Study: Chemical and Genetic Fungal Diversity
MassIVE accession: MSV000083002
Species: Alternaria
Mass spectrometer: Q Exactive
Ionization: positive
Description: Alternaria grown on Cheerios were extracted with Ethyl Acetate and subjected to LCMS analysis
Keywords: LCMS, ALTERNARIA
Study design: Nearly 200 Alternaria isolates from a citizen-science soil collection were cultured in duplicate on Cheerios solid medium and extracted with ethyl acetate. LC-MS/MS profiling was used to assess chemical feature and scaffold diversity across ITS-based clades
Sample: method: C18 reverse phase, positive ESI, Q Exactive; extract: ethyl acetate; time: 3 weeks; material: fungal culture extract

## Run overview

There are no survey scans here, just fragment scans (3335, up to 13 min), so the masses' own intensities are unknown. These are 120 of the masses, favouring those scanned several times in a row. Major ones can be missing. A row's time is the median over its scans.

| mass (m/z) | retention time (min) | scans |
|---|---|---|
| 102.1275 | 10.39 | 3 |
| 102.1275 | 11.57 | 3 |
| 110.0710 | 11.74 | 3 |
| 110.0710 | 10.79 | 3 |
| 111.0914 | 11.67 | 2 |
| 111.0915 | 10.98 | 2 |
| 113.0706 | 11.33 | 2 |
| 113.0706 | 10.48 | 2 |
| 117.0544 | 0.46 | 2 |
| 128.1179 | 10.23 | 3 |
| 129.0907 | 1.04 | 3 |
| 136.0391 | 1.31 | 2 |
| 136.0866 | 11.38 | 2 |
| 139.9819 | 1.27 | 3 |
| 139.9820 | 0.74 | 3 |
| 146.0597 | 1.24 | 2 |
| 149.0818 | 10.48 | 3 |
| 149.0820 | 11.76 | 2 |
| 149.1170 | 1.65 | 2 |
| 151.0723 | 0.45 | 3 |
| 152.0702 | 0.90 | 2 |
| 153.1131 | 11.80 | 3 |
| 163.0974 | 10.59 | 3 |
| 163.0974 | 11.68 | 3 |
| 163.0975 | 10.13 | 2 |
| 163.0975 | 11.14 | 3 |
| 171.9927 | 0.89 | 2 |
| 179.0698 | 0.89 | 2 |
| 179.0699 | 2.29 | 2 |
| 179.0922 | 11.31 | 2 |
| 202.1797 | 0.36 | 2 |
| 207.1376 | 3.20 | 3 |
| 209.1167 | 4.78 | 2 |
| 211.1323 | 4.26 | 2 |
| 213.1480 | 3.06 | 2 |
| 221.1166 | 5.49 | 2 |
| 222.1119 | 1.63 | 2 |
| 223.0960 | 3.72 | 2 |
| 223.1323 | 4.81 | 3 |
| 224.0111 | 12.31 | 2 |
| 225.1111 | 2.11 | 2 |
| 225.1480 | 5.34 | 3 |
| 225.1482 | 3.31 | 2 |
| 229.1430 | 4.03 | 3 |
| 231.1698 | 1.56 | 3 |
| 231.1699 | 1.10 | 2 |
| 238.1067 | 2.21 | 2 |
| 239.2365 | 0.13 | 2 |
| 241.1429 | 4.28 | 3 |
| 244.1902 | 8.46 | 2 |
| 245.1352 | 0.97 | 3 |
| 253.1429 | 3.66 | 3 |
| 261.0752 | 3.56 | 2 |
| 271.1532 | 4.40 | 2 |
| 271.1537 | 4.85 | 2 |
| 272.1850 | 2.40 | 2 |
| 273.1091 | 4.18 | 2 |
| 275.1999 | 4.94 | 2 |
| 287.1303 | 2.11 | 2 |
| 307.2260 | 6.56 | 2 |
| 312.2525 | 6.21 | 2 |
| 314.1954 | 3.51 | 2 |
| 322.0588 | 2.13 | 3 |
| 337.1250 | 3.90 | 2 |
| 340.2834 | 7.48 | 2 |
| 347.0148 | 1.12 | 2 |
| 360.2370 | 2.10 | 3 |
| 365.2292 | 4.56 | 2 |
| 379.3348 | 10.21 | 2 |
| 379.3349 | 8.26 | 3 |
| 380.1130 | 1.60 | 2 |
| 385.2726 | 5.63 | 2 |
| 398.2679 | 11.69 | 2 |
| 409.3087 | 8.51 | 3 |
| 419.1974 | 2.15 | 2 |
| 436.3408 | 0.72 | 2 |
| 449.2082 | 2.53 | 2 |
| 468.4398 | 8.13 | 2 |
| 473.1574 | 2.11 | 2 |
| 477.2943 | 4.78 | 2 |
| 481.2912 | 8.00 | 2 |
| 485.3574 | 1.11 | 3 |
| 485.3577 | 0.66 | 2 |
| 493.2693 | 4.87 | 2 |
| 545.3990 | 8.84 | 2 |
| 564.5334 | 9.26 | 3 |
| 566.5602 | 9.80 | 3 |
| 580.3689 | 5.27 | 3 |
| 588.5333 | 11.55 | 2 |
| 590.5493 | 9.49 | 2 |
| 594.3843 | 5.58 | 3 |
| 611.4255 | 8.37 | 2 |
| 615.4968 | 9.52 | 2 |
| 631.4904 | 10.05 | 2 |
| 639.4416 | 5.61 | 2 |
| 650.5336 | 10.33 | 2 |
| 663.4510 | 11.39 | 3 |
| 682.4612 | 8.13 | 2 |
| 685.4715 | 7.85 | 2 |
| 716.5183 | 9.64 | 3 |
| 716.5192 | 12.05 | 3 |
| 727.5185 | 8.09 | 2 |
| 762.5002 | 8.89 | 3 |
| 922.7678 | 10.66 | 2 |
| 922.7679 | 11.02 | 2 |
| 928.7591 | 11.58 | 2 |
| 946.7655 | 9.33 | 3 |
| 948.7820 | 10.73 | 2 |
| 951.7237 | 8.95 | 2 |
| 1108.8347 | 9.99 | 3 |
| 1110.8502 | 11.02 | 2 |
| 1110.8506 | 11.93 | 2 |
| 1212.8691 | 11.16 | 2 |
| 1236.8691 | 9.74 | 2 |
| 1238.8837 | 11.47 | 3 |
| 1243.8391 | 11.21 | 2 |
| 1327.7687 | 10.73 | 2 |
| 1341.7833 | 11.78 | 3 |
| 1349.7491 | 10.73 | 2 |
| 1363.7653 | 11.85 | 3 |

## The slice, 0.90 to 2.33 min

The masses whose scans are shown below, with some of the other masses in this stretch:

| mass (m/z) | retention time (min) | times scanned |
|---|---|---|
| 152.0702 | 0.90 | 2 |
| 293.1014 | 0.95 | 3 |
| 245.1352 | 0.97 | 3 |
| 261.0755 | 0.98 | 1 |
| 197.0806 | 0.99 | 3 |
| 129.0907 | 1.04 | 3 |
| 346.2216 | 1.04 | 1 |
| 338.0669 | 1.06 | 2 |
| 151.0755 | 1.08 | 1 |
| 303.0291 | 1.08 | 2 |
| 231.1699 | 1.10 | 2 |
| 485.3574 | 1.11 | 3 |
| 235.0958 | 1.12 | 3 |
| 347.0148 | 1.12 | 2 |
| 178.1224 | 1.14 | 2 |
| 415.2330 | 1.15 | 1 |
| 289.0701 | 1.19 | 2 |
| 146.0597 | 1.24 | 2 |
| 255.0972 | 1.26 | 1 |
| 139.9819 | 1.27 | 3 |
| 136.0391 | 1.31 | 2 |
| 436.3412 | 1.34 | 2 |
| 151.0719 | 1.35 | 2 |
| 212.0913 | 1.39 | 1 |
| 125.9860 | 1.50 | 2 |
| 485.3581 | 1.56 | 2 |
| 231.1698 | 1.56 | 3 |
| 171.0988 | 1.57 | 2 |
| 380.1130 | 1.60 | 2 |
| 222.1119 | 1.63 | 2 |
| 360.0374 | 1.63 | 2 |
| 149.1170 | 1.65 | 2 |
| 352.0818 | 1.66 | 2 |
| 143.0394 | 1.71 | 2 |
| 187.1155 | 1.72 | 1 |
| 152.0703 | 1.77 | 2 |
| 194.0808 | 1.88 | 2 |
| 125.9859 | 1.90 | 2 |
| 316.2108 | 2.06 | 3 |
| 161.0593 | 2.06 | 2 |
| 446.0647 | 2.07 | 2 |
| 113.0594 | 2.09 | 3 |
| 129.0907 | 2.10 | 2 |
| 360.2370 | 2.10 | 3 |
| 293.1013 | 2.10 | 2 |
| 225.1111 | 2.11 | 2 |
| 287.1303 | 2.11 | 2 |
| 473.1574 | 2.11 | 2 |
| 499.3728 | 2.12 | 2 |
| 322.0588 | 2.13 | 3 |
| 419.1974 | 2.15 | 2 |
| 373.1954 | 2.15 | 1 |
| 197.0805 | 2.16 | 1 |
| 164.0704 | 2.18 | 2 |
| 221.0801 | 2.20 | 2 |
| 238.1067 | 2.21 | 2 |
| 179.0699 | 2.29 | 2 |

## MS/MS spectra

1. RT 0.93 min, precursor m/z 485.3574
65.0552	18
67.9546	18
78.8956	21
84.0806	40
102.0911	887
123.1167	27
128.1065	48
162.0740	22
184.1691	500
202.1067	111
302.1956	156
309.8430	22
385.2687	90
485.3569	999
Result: Ion C26H49N2O6+, likely [M+H]+ of C26H48N2O6; structure open. Estimated probability 0.98.
Structure candidates for C26H48N2O6 [M+H]+, most likely first:
  CC1(C)CC(OC(=O)CCC(=O)OC2CC(C)(C)N(CCO)C(C)(C)C2)CC(C)(C)N1CCO, p=49%
  CCON1C(C)(C)CC(OC(=O)CCC(=O)OC2CC(C)(C)N(OCC)C(C)(C)C2)CC1(C)C, p=5%
  not listed, p=46%
Assigned peaks:
  485.3569: C26H49N2O6+ precursor
  385.2687: C20H37N2O5+
  302.1956: C15H28NO5+
  202.1067: C9H16NO4+
  184.1691: C11H22NO+
  128.1065: C7H14NO+
  102.0911: C5H12NO+
  84.0806: C5H10N+

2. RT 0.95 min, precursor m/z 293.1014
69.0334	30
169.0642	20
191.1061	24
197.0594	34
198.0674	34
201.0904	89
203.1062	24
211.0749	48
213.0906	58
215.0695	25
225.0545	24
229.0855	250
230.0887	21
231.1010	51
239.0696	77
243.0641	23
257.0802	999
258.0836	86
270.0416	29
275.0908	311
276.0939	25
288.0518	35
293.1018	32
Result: Altenuene, C15H16O6, [M+H]+, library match (level 2). SMILES COc1cc(O)c2c(c1)C1=CC(O)C(O)CC1(C)OC2=O.
Assigned peaks:
  293.1018: C15H17O6+ precursor
  275.0908: C15H15O5+ (H2O lost)
  257.0802: C15H13O4+ (2 H2O lost)
  239.0696: C15H11O3+ (3 H2O lost)
  231.1010: C14H15O3+ (CH2O3 lost)
  229.0855: C14H13O3+ (CH2O2 + H2O lost)
  225.0545: C14H9O3+
  215.0695: C13H11O3+ (C2H6O3 lost)
  213.0906: C14H13O2+ (CH4O4 lost)
  211.0749: C14H11O2+
  203.1062: C13H15O2+ (C2H2O4 lost)
  201.0904: C13H13O2+ (C2H4O4 lost)
  197.0594: C13H9O2+
  191.1061: C12H15O2+
  169.0642: C12H9O+
  69.0334: C4H5O+

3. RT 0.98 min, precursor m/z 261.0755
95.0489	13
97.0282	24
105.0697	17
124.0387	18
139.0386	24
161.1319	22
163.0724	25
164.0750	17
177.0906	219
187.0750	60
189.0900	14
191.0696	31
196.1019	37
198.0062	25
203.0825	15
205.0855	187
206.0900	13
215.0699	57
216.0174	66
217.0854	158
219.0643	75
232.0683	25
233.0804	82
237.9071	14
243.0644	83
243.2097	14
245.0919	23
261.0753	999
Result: Ion C14H13O5+, likely [M+H]+ of C14H12O5; structure open. Estimated probability 0.71.
Structure candidates for C14H12O5 [M+H]+, most likely first:
  COc1cc(O)c2c(=O)oc3c(c2c1)C(=O)CC3C, p=5%
  1-deoxyrubralactone, COc1cc(O)c2c(=O)oc3c(c2c1)C(C)CC3=O, p=5%
  6-hydroxy-2,3,8-trimethyl-4-oxochromene-5,7-dicarbaldehyde, Cc1oc2c(C)c(C=O)c(O)c(C=O)c2c(=O)c1C, p=4%
  not listed, p=86%
Assigned peaks:
  261.0753: C14H13O5+ precursor
  243.0644: C14H11O4+ (H2O lost)
  233.0804: C13H13O4+ (CO lost)
  219.0643: C12H11O4+ (C2H2O lost)
  217.0854: C13H13O3+ (CO2 lost)
  215.0699: C13H11O3+ (CH2O2 lost)
  205.0855: C12H13O3+ (C2O2 lost)
  191.0696: C11H11O3+ (C3H2O2 lost)
  189.0900: C12H13O2+ (C2O3 lost)
  187.0750: C12H11O2+ (C2H2O3 lost)
  177.0906: C11H13O2+ (C3O3 lost)
  139.0386: C7H7O3+
  105.0697: C8H9+
  97.0282: C5H5O2+
  95.0489: C6H7O+

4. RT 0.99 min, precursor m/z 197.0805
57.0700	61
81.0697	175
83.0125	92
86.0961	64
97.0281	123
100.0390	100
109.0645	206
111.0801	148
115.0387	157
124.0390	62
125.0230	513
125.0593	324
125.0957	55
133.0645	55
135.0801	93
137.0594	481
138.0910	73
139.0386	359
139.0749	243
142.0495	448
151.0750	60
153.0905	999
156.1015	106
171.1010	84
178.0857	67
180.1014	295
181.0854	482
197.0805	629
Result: Composition C10H13O4+; not identified further. Estimated probability 0.99.
Assigned peaks:
  197.0805: C10H13O4+ precursor
  153.0905: C9H13O2+ (CO2 lost)
  151.0750: C9H11O2+ (CH2O2 lost)
  139.0749: C8H11O2+ (C2H2O2 lost)
  139.0386: C7H7O3+ (C3H6O lost)
  137.0594: C8H9O2+ (C2H4O2 lost)
  135.0801: C9H11O+ (CH2O3 lost)
  133.0645: C9H9O+ (CH2O2 + H2O lost)
  125.0957: C8H13O+ (C2O3 lost)
  125.0593: C7H9O2+ (C3H4O2 lost)
  125.0230: C6H5O3+ (C4H8O lost)
  115.0387: C5H7O3+ (C5H6O lost)
  111.0801: C7H11O+ (C3H2O3 lost)
  109.0645: C7H9O+ (C3H4O3 lost)
  97.0281: C5H5O2+
  83.0125: C4H3O2+
  81.0697: C6H9+
  57.0700: C4H9+

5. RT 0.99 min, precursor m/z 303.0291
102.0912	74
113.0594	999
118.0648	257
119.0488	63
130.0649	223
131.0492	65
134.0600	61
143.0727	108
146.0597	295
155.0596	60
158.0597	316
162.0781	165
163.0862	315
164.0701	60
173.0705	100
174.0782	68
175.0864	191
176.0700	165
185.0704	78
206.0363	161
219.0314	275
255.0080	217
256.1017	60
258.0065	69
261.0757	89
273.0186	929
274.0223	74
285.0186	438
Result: Ion C12H13Cl2N2O3+, likely [M+H]+ of C12H12Cl2N2O3; structure open. Estimated probability 0.91.
Assigned peaks:
  285.0186: C12H11Cl2N2O2+ (H2O lost)
  273.0186: C11H11Cl2N2O2+ (CH2O lost)
  255.0080: C11H9Cl2N2O+ (CH4O2 lost)
  219.0314: C11H8ClN2O+
  206.0363: C11H9ClNO+ (CH4ClNO2 lost)
  185.0704: C11H9N2O+
  176.0700: C10H10NO2+
  175.0864: C10H11N2O+
  173.0705: C10H9N2O+
  164.0701: C9H10NO2+
  163.0862: C9H11N2O+
  162.0781: C9H10N2O+•
  158.0597: C10H8NO+
  155.0596: C10H7N2+
  146.0597: C9H8NO+
  143.0727: C10H9N+•
  134.0600: C8H8NO+
  131.0492: C9H7O+
  130.0649: C9H8N+
  119.0488: C8H7O+
  118.0648: C8H8N+
  113.0594: C6H9O2+

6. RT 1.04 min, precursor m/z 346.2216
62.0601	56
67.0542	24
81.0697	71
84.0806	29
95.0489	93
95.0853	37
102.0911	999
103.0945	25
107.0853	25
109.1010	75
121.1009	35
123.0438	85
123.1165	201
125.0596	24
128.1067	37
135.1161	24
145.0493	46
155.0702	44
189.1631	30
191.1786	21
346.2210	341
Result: Best ion formula, uncertain: C17H32NO6+. Estimated probability 0.81.
Assigned peaks:
  346.2210: C17H32NO6+ precursor
  155.0702: C8H11O3+
  145.0493: C6H9O4+
  123.1165: C9H15+
  123.0438: C7H7O2+
  109.1010: C8H13+
  102.0911: C5H12NO+
  95.0489: C6H7O+
  81.0697: C6H9+
  62.0601: C2H8NO+

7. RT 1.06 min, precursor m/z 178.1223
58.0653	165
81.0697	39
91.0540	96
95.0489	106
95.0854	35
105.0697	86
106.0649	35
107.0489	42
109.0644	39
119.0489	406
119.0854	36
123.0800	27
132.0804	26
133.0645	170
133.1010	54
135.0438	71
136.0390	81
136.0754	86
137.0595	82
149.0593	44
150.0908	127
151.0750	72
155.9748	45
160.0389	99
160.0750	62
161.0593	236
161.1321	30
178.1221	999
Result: Composition C11H16NO+; not identified further. Estimated probability 0.96.
Structure candidates for C11H16NO [M]+, most likely first:
  (2-formylphenyl)methyl-trimethylazanium, C[N+](C)(C)Cc1ccccc1C=O, p=25%
  trimethyl(phenacyl)azanium, C[N+](C)(C)CC(=O)c1ccccc1, p=4%
  (3-formylphenyl)methyl-trimethylazanium, C[N+](C)(C)Cc1cccc(C=O)c1, p=3%
  not listed, p=68%
Assigned peaks:
  178.1221: C11H16NO+ precursor
  150.0908: C9H12NO+ (C2H4 lost)
  136.0754: C8H10NO+ (C3H6 lost)
  133.1010: C10H13+ (CH3NO lost)
  133.0645: C9H9O+ (C2H7N lost)
  132.0804: C9H10N+ (C2H6O lost)
  123.0800: C8H11O+ (C3H5N lost)
  119.0854: C9H11+ (C2H5NO lost)
  119.0489: C8H7O+ (C3H9N lost)
  109.0644: C7H9O+ (C4H7N lost)
  107.0489: C7H7O+ (C4H9N lost)
  106.0649: C7H8N+ (C4H8O lost)
  105.0697: C8H9+ (C3H7NO lost)
  95.0854: C7H11+ (C4H5NO lost)
  95.0489: C6H7O+ (C5H9N lost)
  91.0540: C7H7+ (C4H9NO lost)
  81.0697: C6H9+ (C5H7NO lost)
  58.0653: C3H8N+

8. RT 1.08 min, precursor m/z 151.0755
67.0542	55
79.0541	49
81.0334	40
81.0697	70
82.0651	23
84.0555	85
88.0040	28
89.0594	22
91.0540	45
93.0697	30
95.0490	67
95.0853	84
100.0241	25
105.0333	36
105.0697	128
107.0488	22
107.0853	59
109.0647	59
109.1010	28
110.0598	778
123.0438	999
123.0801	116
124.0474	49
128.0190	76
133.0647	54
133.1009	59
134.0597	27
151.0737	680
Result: Composition C9H11O2+; not identified further. Estimated probability 0.94.
Assigned peaks:
  151.0737: C9H11O2+ precursor
  133.0647: C9H9O+ (H2O lost)
  123.0801: C8H11O+ (CO lost)
  123.0438: C7H7O2+ (C2H4 lost)
  109.0647: C7H9O+ (C2H2O lost)
  107.0853: C8H11+ (CO2 lost)
  105.0697: C8H9+ (CH2O2 lost)
  95.0853: C7H11+ (C2O2 lost)
  95.0490: C6H7O+ (C3H4O lost)
  91.0540: C7H7+ (C2H4O2 lost)
  81.0697: C6H9+ (C3H2O2 lost)
  81.0334: C5H5O+ (C4H6O lost)
  79.0541: C6H7+ (C3H4O2 lost)
  67.0542: C5H7+ (C4H4O2 lost)

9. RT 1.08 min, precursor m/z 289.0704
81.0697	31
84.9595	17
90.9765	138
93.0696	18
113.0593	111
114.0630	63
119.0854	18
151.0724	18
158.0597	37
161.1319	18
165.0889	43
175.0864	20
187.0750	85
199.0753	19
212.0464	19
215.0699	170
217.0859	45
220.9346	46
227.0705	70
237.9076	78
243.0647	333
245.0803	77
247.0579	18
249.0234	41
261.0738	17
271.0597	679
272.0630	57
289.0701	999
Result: Ion C15H13O6+, likely [M+H]+ of C15H12O6; structure open. Estimated probability 0.97.
Structure candidates for C15H12O6 [M+H]+, most likely first:
  Dehydroaltenusin, COc1cc(O)c2c(c1)C1=CC(=O)C(O)=CC1(C)OC2=O, p=30%
  COc1cc(O)c2c(c1)C1(C=C(O)C(=O)C=C1C)OC2=O, p=12%
  Alterlactone, COc1cc(O)c2c(c1)-c1cc(O)c(O)cc1COC2=O, p=7%
  COc1cc(O)c2c(c1)C(=O)C1=C(C(=O)OC(C)C1)C2=O, p=3%
  not listed, p=48%
Assigned peaks:
  289.0701: C15H13O6+ precursor
  271.0597: C15H11O5+ (H2O lost)
  245.0803: C14H13O4+ (CO2 lost)
  243.0647: C14H11O4+ (CH2O2 lost)
  227.0705: C14H11O3+ (CH2O3 lost)
  217.0859: C13H13O3+ (C2O3 lost)
  215.0699: C13H11O3+ (C2H2O3 lost)
  187.0750: C12H11O2+

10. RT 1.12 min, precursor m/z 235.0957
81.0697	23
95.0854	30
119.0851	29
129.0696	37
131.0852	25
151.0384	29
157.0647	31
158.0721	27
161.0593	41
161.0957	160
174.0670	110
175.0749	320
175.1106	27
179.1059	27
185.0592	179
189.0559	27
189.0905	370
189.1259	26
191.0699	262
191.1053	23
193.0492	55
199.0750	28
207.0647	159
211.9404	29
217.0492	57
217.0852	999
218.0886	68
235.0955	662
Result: Composition C13H15O4+; not identified further. Estimated probability 1.00.
Assigned peaks:
  235.0955: C13H15O4+ precursor
  217.0852: C13H13O3+ (H2O lost)
  207.0647: C11H11O4+ (C2H4 lost)
  193.0492: C10H9O4+ (C3H6 lost)
  191.0699: C11H11O3+ (C2H4O lost)
  189.0905: C12H13O2+ (CH2O2 lost)
  185.0592: C12H9O2+
  175.0749: C11H11O2+ (C2H4O2 lost)
  174.0670: C11H10O2+•
  161.0957: C11H13O+ (C2H2O3 lost)
  161.0593: C10H9O2+ (C3H6O2 lost)

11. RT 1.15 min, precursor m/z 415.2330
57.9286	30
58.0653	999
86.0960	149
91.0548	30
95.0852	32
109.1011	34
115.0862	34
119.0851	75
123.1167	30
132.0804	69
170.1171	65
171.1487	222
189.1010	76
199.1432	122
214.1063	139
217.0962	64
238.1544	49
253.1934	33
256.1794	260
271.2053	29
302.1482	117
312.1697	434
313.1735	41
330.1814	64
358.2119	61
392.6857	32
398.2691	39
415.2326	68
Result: [M+H]+ of C22H30N4O4. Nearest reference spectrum Tentoxin, CC(C)CC1NC(=O)C(C)N(C)C(=O)CNC(=O)C(=Cc2ccccc2)N(C)C1=O; the fit is partial, so an isomer is as likely.
Assigned peaks:
  415.2326: C22H31N4O4+ precursor
  358.2119: C20H28N3O3+ (C2H3NO lost)
  330.1814: C18H24N3O3+ (C4H7NO lost)
  312.1697: C18H22N3O2+
  256.1794: C16H22N3+
  238.1544: C12H20N3O2+
  217.0962: C12H13N2O2+
  199.1432: C10H19N2O2+
  189.1010: C11H13N2O+
  171.1487: C9H19N2O+
  132.0804: C9H10N+
  115.0862: C5H11N2O+
  91.0548: C7H7+
  86.0960: C5H12N+
  58.0653: C3H8N+

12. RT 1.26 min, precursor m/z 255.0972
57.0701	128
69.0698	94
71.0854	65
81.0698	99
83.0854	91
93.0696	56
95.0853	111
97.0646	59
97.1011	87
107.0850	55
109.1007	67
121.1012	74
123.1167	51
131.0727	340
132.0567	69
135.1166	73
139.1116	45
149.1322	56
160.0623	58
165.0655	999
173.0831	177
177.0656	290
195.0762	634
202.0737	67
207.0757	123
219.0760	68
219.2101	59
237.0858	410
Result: Composition C11H15N2O5+; not identified further. Estimated probability 1.00. Likely class: Benzene and substituted derivatives.
Assigned peaks:
  237.0858: C11H13N2O4+ (H2O lost)
  219.0760: C11H11N2O3+ (2 H2O lost)
  207.0757: C10H11N2O3+ (CH4O2 lost)
  195.0762: C9H11N2O3+ (C2H4O2 lost)
  177.0656: C9H9N2O2+ (C2H6O3 lost)
  165.0655: C8H9N2O2+ (C3H6O3 lost)
  139.1116: C9H15O+
  135.1166: C10H15+
  131.0727: C9H9N+•
  123.1167: C9H15+
  121.1012: C9H13+
  109.1007: C8H13+
  107.0850: C8H11+
  97.1011: C7H13+
  97.0646: C6H9O+
  95.0853: C7H11+
  93.0696: C7H9+
  83.0854: C6H11+
  81.0698: C6H9+
  71.0854: C5H11+
  69.0698: C5H9+
  57.0701: C4H9+

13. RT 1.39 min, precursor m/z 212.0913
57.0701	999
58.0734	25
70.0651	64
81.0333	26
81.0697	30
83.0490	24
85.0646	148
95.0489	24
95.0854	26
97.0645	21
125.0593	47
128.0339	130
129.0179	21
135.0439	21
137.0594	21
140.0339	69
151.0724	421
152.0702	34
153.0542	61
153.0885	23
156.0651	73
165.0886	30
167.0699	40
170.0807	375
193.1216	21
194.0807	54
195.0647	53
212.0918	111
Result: Composition C10H14NO4+; not identified further. Estimated probability 1.00.
Assigned peaks:
  212.0918: C10H14NO4+ precursor
  195.0647: C10H11O4+ (NH3 lost)
  194.0807: C10H12NO3+ (H2O lost)
  170.0807: C8H12NO3+ (C2H2O lost)
  167.0699: C9H11O3+ (CH3NO lost)
  156.0651: C7H10NO3+ (C3H4O lost)
  153.0542: C8H9O3+ (C2H5NO lost)
  140.0339: C6H6NO3+ (C4H8O lost)
  128.0339: C5H6NO3+ (C5H8O lost)
  125.0593: C7H9O2+ (C3H5NO2 lost)
  85.0646: C5H9O+
  70.0651: C4H8N+
  57.0701: C4H9+

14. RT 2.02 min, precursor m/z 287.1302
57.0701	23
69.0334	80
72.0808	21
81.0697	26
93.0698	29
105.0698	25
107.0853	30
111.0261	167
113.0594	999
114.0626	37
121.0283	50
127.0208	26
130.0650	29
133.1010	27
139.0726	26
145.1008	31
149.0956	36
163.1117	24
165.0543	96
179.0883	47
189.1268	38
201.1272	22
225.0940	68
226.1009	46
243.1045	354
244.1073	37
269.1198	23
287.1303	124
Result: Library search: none. Ranked ion formulas (unconfirmed): C14H23O4S+, score 0.87. Assuming C14H23O4S+: peaks explained: 243.1045 C12H19O3S+, 225.0940 C12H17O2S+, 179.0883 C11H15S+, 165.0543 C9H9O3+, 121.0283 C7H5O2+, 113.0594 C6H9O2+, 111.0261 C6H7S+, 69.0334 C4H5O+.

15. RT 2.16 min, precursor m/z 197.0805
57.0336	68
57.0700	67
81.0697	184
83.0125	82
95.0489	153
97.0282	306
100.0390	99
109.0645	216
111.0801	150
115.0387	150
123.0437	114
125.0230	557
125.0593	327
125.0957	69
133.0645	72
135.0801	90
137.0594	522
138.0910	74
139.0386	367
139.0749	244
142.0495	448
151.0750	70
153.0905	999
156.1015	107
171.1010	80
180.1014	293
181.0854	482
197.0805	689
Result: Composition C10H13O4+; not identified further. Estimated probability 0.99.
Assigned peaks:
  197.0805: C10H13O4+ precursor
  153.0905: C9H13O2+ (CO2 lost)
  151.0750: C9H11O2+ (CH2O2 lost)
  139.0749: C8H11O2+ (C2H2O2 lost)
  139.0386: C7H7O3+ (C3H6O lost)
  137.0594: C8H9O2+ (C2H4O2 lost)
  135.0801: C9H11O+ (CH2O3 lost)
  133.0645: C9H9O+ (CH2O2 + H2O lost)
  125.0957: C8H13O+ (C2O3 lost)
  125.0593: C7H9O2+ (C3H4O2 lost)
  125.0230: C6H5O3+ (C4H8O lost)
  123.0437: C7H7O2+ (C3H6O2 lost)
  115.0387: C5H7O3+ (C5H6O lost)
  111.0801: C7H11O+ (C3H2O3 lost)
  109.0645: C7H9O+ (C3H4O3 lost)
  97.0282: C5H5O2+
  95.0489: C6H7O+
  83.0125: C4H3O2+
  81.0697: C6H9+
  57.0700: C4H9+
  57.0336: C3H5O+

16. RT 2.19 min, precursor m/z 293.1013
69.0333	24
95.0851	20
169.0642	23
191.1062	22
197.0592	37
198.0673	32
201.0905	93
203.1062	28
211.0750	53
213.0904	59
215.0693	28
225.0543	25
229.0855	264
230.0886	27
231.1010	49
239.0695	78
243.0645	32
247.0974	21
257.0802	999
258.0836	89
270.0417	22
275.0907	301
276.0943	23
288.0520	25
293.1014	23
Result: [M+H]+ of Altenuene (C15H16O6); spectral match. COc1cc(O)c2c(c1)C1=CC(O)C(O)CC1(C)OC2=O No standard was run, so an isomer is possible.
Assigned peaks:
  293.1014: C15H17O6+ precursor
  275.0907: C15H15O5+ (H2O lost)
  257.0802: C15H13O4+ (2 H2O lost)
  239.0695: C15H11O3+ (3 H2O lost)
  231.1010: C14H15O3+ (CH2O3 lost)
  229.0855: C14H13O3+ (CH2O2 + H2O lost)
  225.0543: C14H9O3+
  215.0693: C13H11O3+ (C2H6O3 lost)
  213.0904: C14H13O2+ (CH4O4 lost)
  211.0750: C14H11O2+
  203.1062: C13H15O2+ (C2H2O4 lost)
  201.0905: C13H13O2+ (C2H4O4 lost)
  197.0592: C13H9O2+
  191.1062: C12H15O2+
  169.0642: C12H9O+
  69.0333: C4H5O+

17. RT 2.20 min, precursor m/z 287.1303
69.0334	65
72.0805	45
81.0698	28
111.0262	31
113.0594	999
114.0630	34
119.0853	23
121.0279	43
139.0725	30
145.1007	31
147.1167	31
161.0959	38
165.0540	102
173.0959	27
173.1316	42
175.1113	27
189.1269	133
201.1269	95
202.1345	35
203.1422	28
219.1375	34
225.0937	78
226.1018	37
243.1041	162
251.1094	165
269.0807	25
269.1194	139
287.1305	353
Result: Precursor ion composition C14H23O4S+; no structure assigned.
Assigned peaks:
  287.1305: C14H23O4S+ precursor
  269.1194: C14H21O3S+ (H2O lost)
  251.1094: C14H19O2S+ (2 H2O lost)
  243.1041: C12H19O3S+ (C2H4O lost)
  225.0937: C12H17O2S+ (C2H6O2 lost)
  201.1269: C14H17O+
  189.1269: C13H17O+
  173.1316: C13H17+
  165.0540: C9H9O3+
  121.0279: C7H5O2+
  113.0594: C6H9O2+
  69.0334: C4H5O+

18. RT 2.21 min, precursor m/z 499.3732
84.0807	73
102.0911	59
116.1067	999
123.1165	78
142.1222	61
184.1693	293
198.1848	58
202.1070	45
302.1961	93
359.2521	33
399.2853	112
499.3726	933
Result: Ion C27H51N2O6+, likely [M+H]+ of C27H50N2O6; structure open. Estimated probability 0.94.
Assigned peaks:
  499.3726: C27H51N2O6+ precursor
  399.2853: C21H39N2O5+
  302.1961: C15H28NO5+
  202.1070: C9H16NO4+
  198.1848: C12H24NO+
  184.1693: C11H22NO+
  142.1222: C8H16NO+
  123.1165: C9H15+
  116.1067: C6H14NO+
  102.0911: C5H12NO+
  84.0807: C5H10N+

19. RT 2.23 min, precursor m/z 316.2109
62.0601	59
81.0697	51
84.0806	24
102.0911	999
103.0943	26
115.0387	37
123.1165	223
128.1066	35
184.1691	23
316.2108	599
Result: Ion C16H30NO5+, likely [M+H]+ of C16H29NO5; structure open. Estimated probability 0.92. Likely class: Fatty Acyls.
Structure candidates for C16H29NO5 [M+H]+, most likely first:
  COC(=O)CCC(=O)OCCN1C(C)(C)CC(O)CC1(C)C, p=11%
  CC1(C)CC(OC(=O)CCCC(=O)O)CC(C)(C)N1CCO (in silico), p=3%
  COC(=O)CCC(=O)OC1CC(C)(C)N(CCO)C(C)(C)C1 (in silico), p=3%
  not listed, p=83%
Assigned peaks:
  316.2108: C16H30NO5+ precursor
  123.1165: C9H15+
  102.0911: C5H12NO+
  81.0697: C6H9+
  62.0601: C2H8NO+

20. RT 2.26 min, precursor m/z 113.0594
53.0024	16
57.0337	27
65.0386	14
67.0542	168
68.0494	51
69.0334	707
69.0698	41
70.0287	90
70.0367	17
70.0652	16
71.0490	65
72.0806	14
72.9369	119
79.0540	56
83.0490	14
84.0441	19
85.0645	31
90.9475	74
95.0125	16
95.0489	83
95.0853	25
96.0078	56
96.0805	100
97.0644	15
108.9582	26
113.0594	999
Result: Composition C6H9O2+; not identified further. May be an in-source fragment. Estimated probability 1.00.
Assigned peaks:
  113.0594: C6H9O2+ precursor
  95.0489: C6H7O+ (H2O lost)
  85.0645: C5H9O+ (CO lost)
  71.0490: C4H7O+ (C2H2O lost)
  69.0698: C5H9+ (CO2 lost)
  69.0334: C4H5O+ (C2H4O lost)
  67.0542: C5H7+ (CH2O2 lost)

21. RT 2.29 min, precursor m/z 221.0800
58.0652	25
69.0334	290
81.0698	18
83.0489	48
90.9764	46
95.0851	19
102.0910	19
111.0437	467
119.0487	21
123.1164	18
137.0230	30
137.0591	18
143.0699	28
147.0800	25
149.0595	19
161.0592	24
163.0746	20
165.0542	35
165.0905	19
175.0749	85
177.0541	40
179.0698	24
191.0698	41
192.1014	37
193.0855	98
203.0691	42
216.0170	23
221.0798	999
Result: Composition C12H13O4+; not identified further. Estimated probability 0.99.
Assigned peaks:
  221.0798: C12H13O4+ precursor
  203.0691: C12H11O3+ (H2O lost)
  193.0855: C11H13O3+ (CO lost)
  191.0698: C11H11O3+ (CH2O lost)
  179.0698: C10H11O3+ (C2H2O lost)
  177.0541: C10H9O3+ (C2H4O lost)
  175.0749: C11H11O2+ (CH2O2 lost)
  165.0905: C10H13O2+ (C2O2 lost)
  165.0542: C9H9O3+ (C3H4O lost)
  163.0746: C10H11O2+ (C2H2O2 lost)
  161.0592: C10H9O2+ (C2H4O2 lost)
  149.0595: C9H9O2+ (C3H4O2 lost)
  147.0800: C10H11O+ (C2H2O3 lost)
  137.0230: C7H5O3+ (C5H8O lost)
  119.0487: C8H7O+
  111.0437: C6H7O2+
  83.0489: C5H7O+
  69.0334: C4H5O+

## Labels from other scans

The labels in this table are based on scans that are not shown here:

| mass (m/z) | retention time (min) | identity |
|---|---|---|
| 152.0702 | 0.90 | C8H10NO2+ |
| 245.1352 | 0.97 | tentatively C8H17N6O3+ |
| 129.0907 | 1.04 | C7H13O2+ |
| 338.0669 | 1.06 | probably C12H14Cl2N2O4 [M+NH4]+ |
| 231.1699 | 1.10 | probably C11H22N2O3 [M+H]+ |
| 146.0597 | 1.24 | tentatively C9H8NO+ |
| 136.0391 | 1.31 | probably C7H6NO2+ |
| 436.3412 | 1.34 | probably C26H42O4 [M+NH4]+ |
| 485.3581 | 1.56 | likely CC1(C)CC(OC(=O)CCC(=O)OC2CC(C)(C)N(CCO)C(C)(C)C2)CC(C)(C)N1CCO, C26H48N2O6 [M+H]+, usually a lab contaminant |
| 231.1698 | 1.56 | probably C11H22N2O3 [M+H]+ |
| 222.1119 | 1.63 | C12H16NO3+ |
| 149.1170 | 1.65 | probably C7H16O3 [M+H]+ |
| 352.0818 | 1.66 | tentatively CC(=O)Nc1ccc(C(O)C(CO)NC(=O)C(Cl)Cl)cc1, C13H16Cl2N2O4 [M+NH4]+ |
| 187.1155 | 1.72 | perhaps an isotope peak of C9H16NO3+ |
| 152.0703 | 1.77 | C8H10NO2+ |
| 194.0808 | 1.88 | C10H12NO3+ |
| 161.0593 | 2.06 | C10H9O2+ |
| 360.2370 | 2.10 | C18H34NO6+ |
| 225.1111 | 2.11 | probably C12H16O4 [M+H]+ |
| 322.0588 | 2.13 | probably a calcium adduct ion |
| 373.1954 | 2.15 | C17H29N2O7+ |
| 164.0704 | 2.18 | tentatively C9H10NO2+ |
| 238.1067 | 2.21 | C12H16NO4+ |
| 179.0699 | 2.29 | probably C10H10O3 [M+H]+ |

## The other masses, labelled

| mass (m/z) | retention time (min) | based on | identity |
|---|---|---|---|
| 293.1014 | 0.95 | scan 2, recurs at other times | putatively Altenuene, C15H16O6 [M+H]+ (perhaps background, or a peak's tail) |
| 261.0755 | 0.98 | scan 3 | probably C14H12O5 [M+H]+ |
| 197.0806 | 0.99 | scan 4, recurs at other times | C10H13O4+ (perhaps background, or a peak's tail) |
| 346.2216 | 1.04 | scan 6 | tentatively C17H32NO6+ |
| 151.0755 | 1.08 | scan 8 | C9H11O2+ |
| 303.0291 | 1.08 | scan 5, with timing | probably [M+H-H2O]+ of the molecule that gives 338.0669 (C12H14Cl2N2O4) |
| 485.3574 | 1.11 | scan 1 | probably C26H48N2O6 [M+H]+ |
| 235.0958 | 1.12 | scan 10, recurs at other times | C13H15O4+ (perhaps background, or a peak's tail) |
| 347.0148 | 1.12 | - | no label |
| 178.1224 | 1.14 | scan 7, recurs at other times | C11H16NO+ (perhaps background, or a peak's tail) |
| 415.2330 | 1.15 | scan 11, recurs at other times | tentatively Tentoxin or an isomer, C22H30N4O4 [M+H]+ (perhaps background, or a peak's tail) |
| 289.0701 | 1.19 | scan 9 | probably C15H12O6 [M+H]+ |
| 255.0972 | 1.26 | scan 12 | C11H15N2O5+ |
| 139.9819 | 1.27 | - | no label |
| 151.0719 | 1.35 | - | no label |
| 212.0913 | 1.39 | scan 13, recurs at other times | C10H14NO4+ (perhaps background, or a peak's tail) |
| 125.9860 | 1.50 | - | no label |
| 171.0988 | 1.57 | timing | probably [M+Na]+ of the molecule that gives 149.1170 (C7H16O3) |
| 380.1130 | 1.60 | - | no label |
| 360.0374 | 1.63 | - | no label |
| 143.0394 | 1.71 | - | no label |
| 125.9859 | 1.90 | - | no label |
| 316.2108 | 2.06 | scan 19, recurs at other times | probably C16H29NO5 [M+H]+ (perhaps background, or a peak's tail) |
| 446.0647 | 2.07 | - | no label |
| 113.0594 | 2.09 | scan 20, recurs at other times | C6H9O2+ (perhaps background, or a peak's tail) |
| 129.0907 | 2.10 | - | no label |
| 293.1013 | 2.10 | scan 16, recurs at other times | putatively Altenuene, C15H16O6 [M+H]+ (perhaps background, or a peak's tail) |
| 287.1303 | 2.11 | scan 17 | C14H23O4S+ |
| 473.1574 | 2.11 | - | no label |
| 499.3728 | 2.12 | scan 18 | probably C27H50N2O6 [M+H]+ |
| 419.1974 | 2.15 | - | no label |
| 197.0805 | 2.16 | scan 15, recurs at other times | C10H13O4+ (perhaps background, or a peak's tail) |
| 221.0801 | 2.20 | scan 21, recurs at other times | C12H13O4+ (perhaps background, or a peak's tail) |

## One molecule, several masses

- At 1.06 min, 2 masses probably come from one molecule, C12H14Cl2N2O4: 338.0669 [M+NH4]+ and 303.0291 [M+H-H2O]+.
- At 1.65 min, 2 masses probably come from one molecule, C7H16O3: 149.1170 [M+H]+ and 171.0988 [M+Na]+.